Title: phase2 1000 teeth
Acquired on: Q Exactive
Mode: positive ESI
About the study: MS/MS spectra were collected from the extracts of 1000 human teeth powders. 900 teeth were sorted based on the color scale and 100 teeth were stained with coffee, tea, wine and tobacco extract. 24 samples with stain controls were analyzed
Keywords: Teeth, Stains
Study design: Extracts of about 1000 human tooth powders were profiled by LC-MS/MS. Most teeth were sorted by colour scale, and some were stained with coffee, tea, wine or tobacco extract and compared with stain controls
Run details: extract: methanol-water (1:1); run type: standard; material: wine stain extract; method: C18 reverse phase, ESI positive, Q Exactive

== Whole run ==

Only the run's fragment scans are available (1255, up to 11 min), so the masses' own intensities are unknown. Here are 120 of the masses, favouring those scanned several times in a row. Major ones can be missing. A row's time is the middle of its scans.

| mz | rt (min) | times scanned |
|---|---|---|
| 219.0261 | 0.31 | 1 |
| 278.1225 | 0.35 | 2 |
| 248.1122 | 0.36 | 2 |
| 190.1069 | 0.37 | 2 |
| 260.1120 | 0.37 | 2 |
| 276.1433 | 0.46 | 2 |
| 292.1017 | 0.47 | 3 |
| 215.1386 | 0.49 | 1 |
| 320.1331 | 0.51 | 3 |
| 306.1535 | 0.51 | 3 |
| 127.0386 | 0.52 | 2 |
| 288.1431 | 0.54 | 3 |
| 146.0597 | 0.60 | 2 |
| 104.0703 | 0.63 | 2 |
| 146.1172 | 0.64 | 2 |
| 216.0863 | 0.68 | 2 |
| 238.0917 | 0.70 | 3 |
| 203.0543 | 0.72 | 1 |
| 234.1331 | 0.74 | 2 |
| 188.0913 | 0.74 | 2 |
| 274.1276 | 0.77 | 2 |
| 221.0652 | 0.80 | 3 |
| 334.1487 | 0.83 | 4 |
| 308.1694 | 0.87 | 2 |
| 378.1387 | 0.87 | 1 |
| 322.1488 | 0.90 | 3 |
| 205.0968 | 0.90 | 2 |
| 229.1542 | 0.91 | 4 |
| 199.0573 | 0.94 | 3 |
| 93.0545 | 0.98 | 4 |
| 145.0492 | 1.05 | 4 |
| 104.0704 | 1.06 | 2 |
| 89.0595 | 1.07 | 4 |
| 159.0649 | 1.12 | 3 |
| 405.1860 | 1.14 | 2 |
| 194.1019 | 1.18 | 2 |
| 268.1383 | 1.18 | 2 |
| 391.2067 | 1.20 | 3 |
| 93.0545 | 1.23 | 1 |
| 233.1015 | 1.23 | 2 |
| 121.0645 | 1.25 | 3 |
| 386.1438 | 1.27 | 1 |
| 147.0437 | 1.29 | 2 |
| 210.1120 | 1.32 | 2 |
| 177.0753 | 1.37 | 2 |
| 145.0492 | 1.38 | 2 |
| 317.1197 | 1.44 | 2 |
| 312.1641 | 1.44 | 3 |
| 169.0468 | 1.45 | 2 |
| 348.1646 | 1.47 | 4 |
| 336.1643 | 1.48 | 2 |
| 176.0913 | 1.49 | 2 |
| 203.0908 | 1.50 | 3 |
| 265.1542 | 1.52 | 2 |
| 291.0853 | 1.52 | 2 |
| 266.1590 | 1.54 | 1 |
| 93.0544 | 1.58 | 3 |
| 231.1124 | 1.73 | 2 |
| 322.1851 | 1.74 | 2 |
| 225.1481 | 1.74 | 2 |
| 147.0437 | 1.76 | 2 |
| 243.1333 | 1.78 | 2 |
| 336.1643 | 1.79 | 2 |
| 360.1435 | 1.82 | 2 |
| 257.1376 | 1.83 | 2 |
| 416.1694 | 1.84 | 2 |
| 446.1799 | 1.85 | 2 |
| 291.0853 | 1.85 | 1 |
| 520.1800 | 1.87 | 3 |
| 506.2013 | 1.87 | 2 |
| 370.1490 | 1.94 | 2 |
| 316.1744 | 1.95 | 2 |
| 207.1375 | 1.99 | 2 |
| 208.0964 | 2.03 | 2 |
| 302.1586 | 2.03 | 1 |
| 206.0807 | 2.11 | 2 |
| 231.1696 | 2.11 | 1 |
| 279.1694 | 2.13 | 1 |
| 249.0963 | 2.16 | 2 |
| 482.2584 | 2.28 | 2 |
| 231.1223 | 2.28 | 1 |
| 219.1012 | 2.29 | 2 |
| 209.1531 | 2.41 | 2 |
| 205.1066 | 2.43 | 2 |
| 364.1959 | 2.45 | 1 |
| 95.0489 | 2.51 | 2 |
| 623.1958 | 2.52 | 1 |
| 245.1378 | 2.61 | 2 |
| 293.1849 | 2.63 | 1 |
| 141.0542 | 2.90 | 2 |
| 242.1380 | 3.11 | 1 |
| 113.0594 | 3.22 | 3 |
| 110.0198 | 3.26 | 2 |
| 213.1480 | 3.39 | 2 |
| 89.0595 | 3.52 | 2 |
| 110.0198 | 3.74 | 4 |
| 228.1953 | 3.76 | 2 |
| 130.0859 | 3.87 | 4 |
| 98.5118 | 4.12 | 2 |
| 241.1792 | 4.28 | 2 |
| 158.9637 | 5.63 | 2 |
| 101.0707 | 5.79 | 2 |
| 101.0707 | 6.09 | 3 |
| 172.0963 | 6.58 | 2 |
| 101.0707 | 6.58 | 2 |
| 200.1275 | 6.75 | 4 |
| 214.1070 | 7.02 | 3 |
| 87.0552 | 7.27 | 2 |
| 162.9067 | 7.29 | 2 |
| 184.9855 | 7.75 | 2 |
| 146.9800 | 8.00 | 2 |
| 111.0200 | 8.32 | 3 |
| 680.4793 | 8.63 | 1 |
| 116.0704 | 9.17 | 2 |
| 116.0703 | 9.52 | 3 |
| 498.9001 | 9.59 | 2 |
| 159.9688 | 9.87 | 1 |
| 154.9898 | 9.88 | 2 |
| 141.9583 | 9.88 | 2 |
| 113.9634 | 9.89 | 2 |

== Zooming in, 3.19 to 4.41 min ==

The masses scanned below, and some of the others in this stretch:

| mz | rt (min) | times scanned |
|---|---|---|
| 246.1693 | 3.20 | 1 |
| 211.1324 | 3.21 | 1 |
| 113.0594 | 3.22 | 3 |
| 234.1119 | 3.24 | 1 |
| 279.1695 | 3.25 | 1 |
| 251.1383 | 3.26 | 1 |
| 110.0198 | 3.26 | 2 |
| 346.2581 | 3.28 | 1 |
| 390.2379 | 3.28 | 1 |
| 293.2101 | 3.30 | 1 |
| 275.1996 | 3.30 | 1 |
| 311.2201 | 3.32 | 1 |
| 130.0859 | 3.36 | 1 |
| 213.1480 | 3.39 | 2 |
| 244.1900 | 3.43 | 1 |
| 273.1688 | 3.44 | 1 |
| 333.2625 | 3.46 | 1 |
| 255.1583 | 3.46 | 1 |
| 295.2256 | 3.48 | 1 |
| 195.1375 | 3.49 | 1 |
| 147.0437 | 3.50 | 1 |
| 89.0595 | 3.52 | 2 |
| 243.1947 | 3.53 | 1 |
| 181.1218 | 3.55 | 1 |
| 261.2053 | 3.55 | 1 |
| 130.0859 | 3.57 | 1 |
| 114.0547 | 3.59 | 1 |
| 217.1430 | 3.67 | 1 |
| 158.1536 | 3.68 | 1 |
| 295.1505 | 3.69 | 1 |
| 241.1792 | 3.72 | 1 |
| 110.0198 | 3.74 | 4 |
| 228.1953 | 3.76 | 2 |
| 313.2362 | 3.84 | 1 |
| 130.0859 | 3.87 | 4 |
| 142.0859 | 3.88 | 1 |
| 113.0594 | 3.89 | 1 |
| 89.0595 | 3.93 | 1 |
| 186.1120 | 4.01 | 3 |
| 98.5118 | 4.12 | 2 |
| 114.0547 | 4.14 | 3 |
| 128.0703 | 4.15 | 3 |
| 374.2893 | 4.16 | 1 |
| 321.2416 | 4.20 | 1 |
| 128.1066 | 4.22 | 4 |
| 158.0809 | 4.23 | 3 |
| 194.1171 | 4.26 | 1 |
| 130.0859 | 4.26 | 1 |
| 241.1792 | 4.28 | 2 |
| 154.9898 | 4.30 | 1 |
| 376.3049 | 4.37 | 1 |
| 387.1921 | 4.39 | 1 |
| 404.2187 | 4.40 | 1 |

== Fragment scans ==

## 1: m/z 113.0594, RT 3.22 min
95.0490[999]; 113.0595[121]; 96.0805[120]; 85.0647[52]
Assigned product ions: 95.0490 C6H7O+, 85.0647 C5H9O+. Likely formula C6H8O2 ([M+H]+, ion C6H9O2+). Confidence 0.97.
Candidates for C6H8O2 [M+H]+, with the chance of each: 1,2-Cyclohexanedione, O=C1CCCCC1=O, p=0.19 | 3-Methyl-1,2-cyclopentanedione, CC1CCC(=O)C1=O, p=0.07 | 2,5-Dimethylfuran-3(2H)-one, CC1=CC(=O)C(C)O1, p=0.04 | none of these, p=0.70

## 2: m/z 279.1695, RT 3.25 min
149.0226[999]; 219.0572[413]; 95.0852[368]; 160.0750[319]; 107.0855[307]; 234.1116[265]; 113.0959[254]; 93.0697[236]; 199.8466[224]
Neutral losses: C2H7N to 234.1116. Fragment formulas: 160.0750 C10H10NO+, 149.0226 C8H5O3+, 107.0855 C8H11+, 95.0852 C7H11+. Tentative composition C15H23N2O3+. Confidence 0.51.

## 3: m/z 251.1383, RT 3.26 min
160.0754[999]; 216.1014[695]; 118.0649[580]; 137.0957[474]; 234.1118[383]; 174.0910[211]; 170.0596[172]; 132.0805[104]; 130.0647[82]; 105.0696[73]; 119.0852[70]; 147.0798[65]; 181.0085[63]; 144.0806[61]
Assigned ions: 216.1014 C13H14NO2+, 160.0754 C10H10NO+. Likely formula C13H15NO3 ([M+NH4]+, ion C13H19N2O3+). Confidence 0.99. Class: Indoles and derivatives.
Candidates for C13H15NO3 [M+NH4]+, with the chance of each: ethyl 2-hydroxy-3-(1H-indol-3-yl)propanoate, CCOC(=O)C(O)Cc1c[nH]c2ccccc12 (in silico), p=0.21 | ethyl 2-hydroxy-2-(1H-indol-3-yl)propanoate, CCOC(=O)C(C)(O)c1c[nH]c2ccccc12, p=0.03 | none of these, p=0.76

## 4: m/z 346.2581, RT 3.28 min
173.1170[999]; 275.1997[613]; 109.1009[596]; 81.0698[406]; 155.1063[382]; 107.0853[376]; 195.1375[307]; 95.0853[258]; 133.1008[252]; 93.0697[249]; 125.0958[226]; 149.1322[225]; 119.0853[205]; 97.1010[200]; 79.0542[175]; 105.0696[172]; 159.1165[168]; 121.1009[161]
Fragment formulas: 275.1997 C18H27O2+, 173.1170 C9H17O3+, 155.1063 C9H15O2+, 109.1009 C8H13+, 107.0853 C8H11+, 81.0698 C6H9+. Likely formula C18H32O5 ([M+NH4]+, ion C18H36NO5+). Confidence 0.99. Class: Fatty Acyls.

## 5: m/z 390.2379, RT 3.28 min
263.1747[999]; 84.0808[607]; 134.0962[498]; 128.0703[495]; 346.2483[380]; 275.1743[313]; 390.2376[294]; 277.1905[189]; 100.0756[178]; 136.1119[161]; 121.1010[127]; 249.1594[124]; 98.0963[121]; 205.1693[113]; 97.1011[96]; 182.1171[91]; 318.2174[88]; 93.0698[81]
Fragment formulas: 263.1747 C15H23N2O2+, 84.0808 C5H10N+. Ion formula C21H32N3O4+; adduct and structure open. Confidence 1.00.

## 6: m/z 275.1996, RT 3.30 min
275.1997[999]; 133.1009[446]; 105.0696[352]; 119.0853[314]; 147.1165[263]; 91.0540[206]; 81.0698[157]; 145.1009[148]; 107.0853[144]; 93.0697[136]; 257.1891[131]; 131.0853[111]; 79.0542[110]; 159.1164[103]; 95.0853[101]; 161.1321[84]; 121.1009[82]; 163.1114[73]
Peaks explained: 133.1009 C10H13+, 105.0696 C8H9+. Ion formula C18H27O2+; adduct and structure open. Confidence 1.00. Class: Fatty Acyls. May be an in-source fragment.

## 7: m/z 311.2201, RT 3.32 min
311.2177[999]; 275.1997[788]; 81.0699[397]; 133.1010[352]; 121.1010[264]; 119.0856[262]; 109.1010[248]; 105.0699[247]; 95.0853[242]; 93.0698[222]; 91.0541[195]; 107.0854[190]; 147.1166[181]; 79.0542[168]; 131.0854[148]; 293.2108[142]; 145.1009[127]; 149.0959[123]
Appears at about the same time as scan 4, and together they fit one molecule, C18H32O5, as [M+NH4]+ there and [M+H-H2O]+ here. Neutral losses: H4O2 (two waters) to 275.1997. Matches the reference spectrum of FA 18:2;O3: C18H32O5, ion [M+H-H2O]+. (fatty acid)

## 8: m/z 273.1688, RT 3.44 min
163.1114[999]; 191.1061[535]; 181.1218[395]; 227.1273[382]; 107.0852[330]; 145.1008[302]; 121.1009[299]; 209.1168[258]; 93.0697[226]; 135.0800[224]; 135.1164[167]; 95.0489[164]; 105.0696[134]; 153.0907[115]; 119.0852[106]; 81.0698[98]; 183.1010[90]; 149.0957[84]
Likely formula C14H24O5 ([M+H]+, ion C14H25O5+). Confidence 0.91.

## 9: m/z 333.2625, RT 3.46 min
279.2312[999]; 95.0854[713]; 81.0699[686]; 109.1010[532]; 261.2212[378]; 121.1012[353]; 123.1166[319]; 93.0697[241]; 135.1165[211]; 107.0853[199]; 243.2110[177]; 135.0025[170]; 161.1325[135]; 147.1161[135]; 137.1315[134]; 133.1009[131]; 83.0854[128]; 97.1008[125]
Fragment formulas: 279.2312 C18H31O2+, 95.0854 C7H11+, 81.0699 C6H9+. Likely formula C18H36O5 ([M+H]+, ion C18H37O5+). Confidence 0.99. Class: Fatty Acyls.

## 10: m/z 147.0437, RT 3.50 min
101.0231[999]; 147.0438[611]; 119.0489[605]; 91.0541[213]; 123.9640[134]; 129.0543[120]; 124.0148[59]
Neutral losses: CO to 119.0489. Peaks explained: 119.0489 C8H7O+, 91.0541 C7H7+. Ion formula C9H7O2+; adduct and structure open.

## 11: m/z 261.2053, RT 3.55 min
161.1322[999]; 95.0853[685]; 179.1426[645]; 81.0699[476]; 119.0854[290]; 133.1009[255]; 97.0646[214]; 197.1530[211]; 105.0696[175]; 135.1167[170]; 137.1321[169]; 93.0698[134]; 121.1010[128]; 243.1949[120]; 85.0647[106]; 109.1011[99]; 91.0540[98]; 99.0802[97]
Assigned product ions: 179.1426 C12H19O+, 161.1322 C12H17+, 95.0853 C7H11+. Likely formula C14H28O4 ([M+H]+, ion C14H29O4+). Confidence 0.99.
Candidates for C14H28O4 [M+H]+, with the chance of each: ethyl 3,12-dihydroxydodecanoate, CCOC(=O)CC(O)CCCCCCCCCO, p=0.11 | CCOC(=O)CCCCCCCCCC(O)CO (in silico), p=0.09 | none of these, p=0.80

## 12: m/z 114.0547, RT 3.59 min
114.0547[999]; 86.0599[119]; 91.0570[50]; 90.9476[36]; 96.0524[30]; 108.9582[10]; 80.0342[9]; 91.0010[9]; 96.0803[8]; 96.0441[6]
Neutral losses: CO to 86.0599. Fragments: 96.0441 C5H6NO+, 86.0599 C4H8NO+. Likely formula C5H7NO2 ([M+H]+, ion C5H8NO2+). Confidence 0.84.
Candidates, with the chance of each: Glutarimide, O=C1CCCC(=O)N1 as [M+H]+, p=0.06 | 3-methyl-1H-pyrrole-2,5-diol, Cc1cc(O)[nH]c1O as [M+H]+, p=0.04 | N-acetylalanine, CC(=O)NC(C)C(=O)O as [M+H-H2O]+, p=0.03 | 2,4-dimethyl-4H-1,3-oxazol-5-one, CC1=NC(C)C(=O)O1 as [M+H]+, p=0.03 | none of these, p=0.84

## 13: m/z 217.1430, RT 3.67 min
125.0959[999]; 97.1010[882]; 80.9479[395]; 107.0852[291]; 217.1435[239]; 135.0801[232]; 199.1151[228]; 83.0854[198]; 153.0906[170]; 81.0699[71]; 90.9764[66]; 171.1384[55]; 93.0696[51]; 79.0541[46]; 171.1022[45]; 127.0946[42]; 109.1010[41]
Assigned product ions: 125.0959 C8H13O+, 107.0852 C8H11+, 97.1010 C7H13+. Tentatively azelaic acid monoethyl ester, CCOC(=O)CCCCCCCC(=O)O (C11H20O4, [M+H]+). Confidence 0.52.
Candidates for C11H20O4 [M+H]+, with the chance of each: azelaic acid monoethyl ester, CCOC(=O)CCCCCCCC(=O)O, p=0.52 | Undecanedioic acid, O=C(O)CCCCCCCCCC(=O)O, p=0.03 | none of these, p=0.45

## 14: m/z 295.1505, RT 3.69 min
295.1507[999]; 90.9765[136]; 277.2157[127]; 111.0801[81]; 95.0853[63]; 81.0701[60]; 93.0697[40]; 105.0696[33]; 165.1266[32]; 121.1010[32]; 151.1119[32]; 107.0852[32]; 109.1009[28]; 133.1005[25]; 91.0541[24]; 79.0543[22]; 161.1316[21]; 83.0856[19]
Ion formula C14H24NaO5+; adduct and structure open. This ion alone may not settle the call. Confidence 0.93.

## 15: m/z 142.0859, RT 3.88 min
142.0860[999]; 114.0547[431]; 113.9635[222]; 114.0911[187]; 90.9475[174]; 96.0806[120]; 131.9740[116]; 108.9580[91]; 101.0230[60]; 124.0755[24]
Neutral losses: CO to 114.0911, C2H4 to 114.0547, CH2O2 to 96.0806. Tentative composition C7H12NO2+. May be an in-source fragment. Confidence 0.55.

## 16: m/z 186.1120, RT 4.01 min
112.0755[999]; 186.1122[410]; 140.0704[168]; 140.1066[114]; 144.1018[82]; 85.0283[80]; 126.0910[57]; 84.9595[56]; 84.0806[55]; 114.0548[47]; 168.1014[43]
Assigned ions: 140.0704 C7H10NO2+, 112.0755 C6H10NO+. Ion formula C9H16NO3+; adduct and structure open. Confidence 1.00.

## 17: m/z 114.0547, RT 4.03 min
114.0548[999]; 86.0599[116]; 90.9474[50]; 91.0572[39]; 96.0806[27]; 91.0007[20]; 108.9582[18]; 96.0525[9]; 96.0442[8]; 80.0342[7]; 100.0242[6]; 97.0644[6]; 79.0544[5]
Neutral losses: CO to 86.0599. Tentative composition C5H8NO2+. The call may need more than this one scan.

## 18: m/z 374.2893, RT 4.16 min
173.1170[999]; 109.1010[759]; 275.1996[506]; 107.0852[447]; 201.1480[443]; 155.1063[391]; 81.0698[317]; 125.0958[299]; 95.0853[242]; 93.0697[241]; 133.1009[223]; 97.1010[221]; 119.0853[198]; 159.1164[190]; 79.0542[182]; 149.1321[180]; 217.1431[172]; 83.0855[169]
Ion formula C20H40NO5+; adduct and structure open. Confidence 0.99.

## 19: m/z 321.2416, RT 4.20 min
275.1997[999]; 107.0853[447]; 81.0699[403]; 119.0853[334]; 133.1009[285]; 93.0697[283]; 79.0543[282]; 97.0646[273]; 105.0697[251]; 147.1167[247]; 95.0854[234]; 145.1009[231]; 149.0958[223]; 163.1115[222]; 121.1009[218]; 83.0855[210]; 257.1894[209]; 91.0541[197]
Neutral losses: C2H6O to 275.1997. Fragments: 275.1997 C18H27O2+, 119.0853 C9H11+, 107.0853 C8H11+, 81.0699 C6H9+. A weak lead: FA 18:4;O ethyl ester, C20H32O3, [M+H]+. Confidence 0.69.

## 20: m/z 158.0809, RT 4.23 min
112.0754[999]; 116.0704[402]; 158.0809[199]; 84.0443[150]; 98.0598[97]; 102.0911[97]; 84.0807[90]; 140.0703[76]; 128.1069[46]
Peaks explained: 116.0704 C5H10NO2+, 112.0754 C6H10NO+, 102.0911 C5H12NO+, 98.0598 C5H8NO+, 84.0807 C5H10N+, 84.0443 C4H6NO+. Likely formula C7H11NO3 ([M+H]+, ion C7H12NO3+). Confidence 0.93.
Candidates for C7H11NO3 [M+H]+, with the chance of each: N-acetylproline, CC(=O)N1CCCC1C(=O)O, p=0.17 | none of these, p=0.83

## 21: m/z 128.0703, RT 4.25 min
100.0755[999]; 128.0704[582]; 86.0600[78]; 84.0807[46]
Fragment formulas: 100.0755 C5H10NO+, 86.0600 C4H8NO+. Ion formula C6H10NO2+; adduct and structure open. Confidence 1.00.

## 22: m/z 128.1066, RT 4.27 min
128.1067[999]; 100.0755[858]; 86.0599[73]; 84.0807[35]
Assigned product ions: 100.0755 C5H10NO+, 86.0599 C4H8NO+. Ion formula C7H14NO+; adduct and structure open. Confidence 1.00.

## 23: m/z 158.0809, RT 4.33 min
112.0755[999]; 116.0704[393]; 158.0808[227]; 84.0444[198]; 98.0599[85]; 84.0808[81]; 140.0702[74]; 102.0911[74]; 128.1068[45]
Fragment formulas: 116.0704 C5H10NO2+, 112.0755 C6H10NO+. Likely formula C7H11NO3 ([M+H]+, ion C7H12NO3+). Confidence 0.93.
Candidates for C7H11NO3 [M+H]+, with the chance of each: N-acetylproline, CC(=O)N1CCCC1C(=O)O, p=0.17 | none of these, p=0.83

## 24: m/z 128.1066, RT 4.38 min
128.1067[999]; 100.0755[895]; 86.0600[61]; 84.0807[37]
Fragments: 100.0755 C5H10NO+, 86.0600 C4H8NO+. Ion formula C7H14NO+; adduct and structure open. Confidence 1.00.

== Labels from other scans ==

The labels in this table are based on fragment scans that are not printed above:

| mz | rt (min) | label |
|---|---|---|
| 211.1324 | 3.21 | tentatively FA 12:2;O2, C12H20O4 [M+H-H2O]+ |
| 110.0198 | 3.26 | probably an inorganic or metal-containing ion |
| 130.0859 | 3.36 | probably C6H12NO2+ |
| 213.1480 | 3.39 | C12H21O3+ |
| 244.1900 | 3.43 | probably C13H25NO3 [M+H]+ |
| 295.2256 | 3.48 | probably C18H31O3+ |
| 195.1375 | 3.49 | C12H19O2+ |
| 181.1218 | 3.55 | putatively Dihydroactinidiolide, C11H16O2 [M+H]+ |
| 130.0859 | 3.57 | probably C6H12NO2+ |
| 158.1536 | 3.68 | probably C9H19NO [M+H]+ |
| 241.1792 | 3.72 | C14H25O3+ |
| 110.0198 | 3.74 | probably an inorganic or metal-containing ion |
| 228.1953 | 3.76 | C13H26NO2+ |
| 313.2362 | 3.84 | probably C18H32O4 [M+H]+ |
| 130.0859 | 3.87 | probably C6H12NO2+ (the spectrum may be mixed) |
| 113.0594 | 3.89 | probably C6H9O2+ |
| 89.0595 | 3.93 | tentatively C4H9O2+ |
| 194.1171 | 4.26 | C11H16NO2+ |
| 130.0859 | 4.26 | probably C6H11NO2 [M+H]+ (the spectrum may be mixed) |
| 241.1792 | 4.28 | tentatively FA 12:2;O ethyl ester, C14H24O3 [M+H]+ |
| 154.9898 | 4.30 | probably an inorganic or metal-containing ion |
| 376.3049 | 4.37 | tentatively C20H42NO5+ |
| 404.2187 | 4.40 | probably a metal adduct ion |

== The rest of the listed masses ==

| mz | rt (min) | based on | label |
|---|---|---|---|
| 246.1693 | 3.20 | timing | probably [M+NH4]+ of the molecule that gives 211.1324 (tentatively FA 12:2;O2) |
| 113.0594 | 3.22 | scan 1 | probably C6H8O2 [M+H]+ |
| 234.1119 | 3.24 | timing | probably [M+H]+ of the molecule that gives 251.1383 (C13H15NO3) |
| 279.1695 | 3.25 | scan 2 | tentatively C15H23N2O3+ |
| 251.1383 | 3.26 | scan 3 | probably C13H15NO3 [M+NH4]+ |
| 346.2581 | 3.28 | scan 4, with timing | probably [M+NH4]+ of the molecule that gives 311.2201 (putatively FA 18:2;O3) |
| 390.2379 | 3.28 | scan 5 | C21H32N3O4+ |
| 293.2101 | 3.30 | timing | probably [M+H-2H2O]+ of the molecule that gives 311.2201 (putatively FA 18:2;O3) |
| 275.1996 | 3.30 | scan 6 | C18H27O2+ |
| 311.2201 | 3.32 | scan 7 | putatively FA 18:2;O3, C18H32O5 [M+H-H2O]+ |
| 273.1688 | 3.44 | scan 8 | probably C14H24O5 [M+H]+ |
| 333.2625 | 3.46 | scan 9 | probably C18H36O5 [M+H]+ |
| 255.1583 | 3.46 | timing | probably [M+H-H2O]+ of the molecule that gives 273.1688 (C14H24O5) |
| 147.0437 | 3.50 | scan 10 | probably C9H7O2+ |
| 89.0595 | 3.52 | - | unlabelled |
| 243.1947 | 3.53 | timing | probably [M+H-H2O]+ of the molecule that gives 261.2053 (C14H28O4) |
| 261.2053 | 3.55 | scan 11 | probably C14H28O4 [M+H]+ |
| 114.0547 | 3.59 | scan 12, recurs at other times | probably C5H7NO2 [M+H]+ (perhaps background, or a peak's tail) |
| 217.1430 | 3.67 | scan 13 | tentatively azelaic acid monoethyl ester, C11H20O4 [M+H]+ |
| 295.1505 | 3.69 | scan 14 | probably C14H24NaO5+ |
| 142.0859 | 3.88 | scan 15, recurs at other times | tentatively C7H12NO2+ (perhaps background, or a peak's tail) |
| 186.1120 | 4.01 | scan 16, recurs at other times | C9H16NO3+ (perhaps background, or a peak's tail) |
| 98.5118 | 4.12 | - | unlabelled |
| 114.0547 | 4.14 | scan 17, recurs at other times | tentatively C5H8NO2+ (perhaps background, or a peak's tail) |
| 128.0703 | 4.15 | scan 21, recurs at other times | C6H10NO2+ (perhaps background, or a peak's tail) |
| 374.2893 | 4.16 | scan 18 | C20H40NO5+ |
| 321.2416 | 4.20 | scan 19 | tentatively FA 18:4;O ethyl ester, C20H32O3 [M+H]+ |
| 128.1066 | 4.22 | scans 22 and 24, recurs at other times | C7H14NO+ (perhaps background, or a peak's tail) |
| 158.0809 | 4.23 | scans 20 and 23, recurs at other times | probably C7H11NO3 [M+H]+ (perhaps background, or a peak's tail) |
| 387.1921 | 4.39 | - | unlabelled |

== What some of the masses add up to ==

- At 3.21 min, 2 masses probably come from one molecule, tentatively FA 12:2;O2 (C12H20O4): 211.1324 [M+H-H2O]+ and 246.1693 [M+NH4]+.
- At 3.26 min, 2 masses probably come from one molecule, C13H15NO3: 251.1383 [M+NH4]+ and 234.1119 [M+H]+.
- At 3.32 min, 3 masses probably come from one molecule, putatively FA 18:2;O3 (C18H32O5): 311.2201 [M+H-H2O]+, 346.2581 [M+NH4]+ and 293.2101 [M+H-2H2O]+.
- At 3.44 min, 2 masses probably come from one molecule, C14H24O5: 273.1688 [M+H]+ and 255.1583 [M+H-H2O]+.
- At 3.55 min, 2 masses probably come from one molecule, C14H28O4: 261.2053 [M+H]+ and 243.1947 [M+H-H2O]+.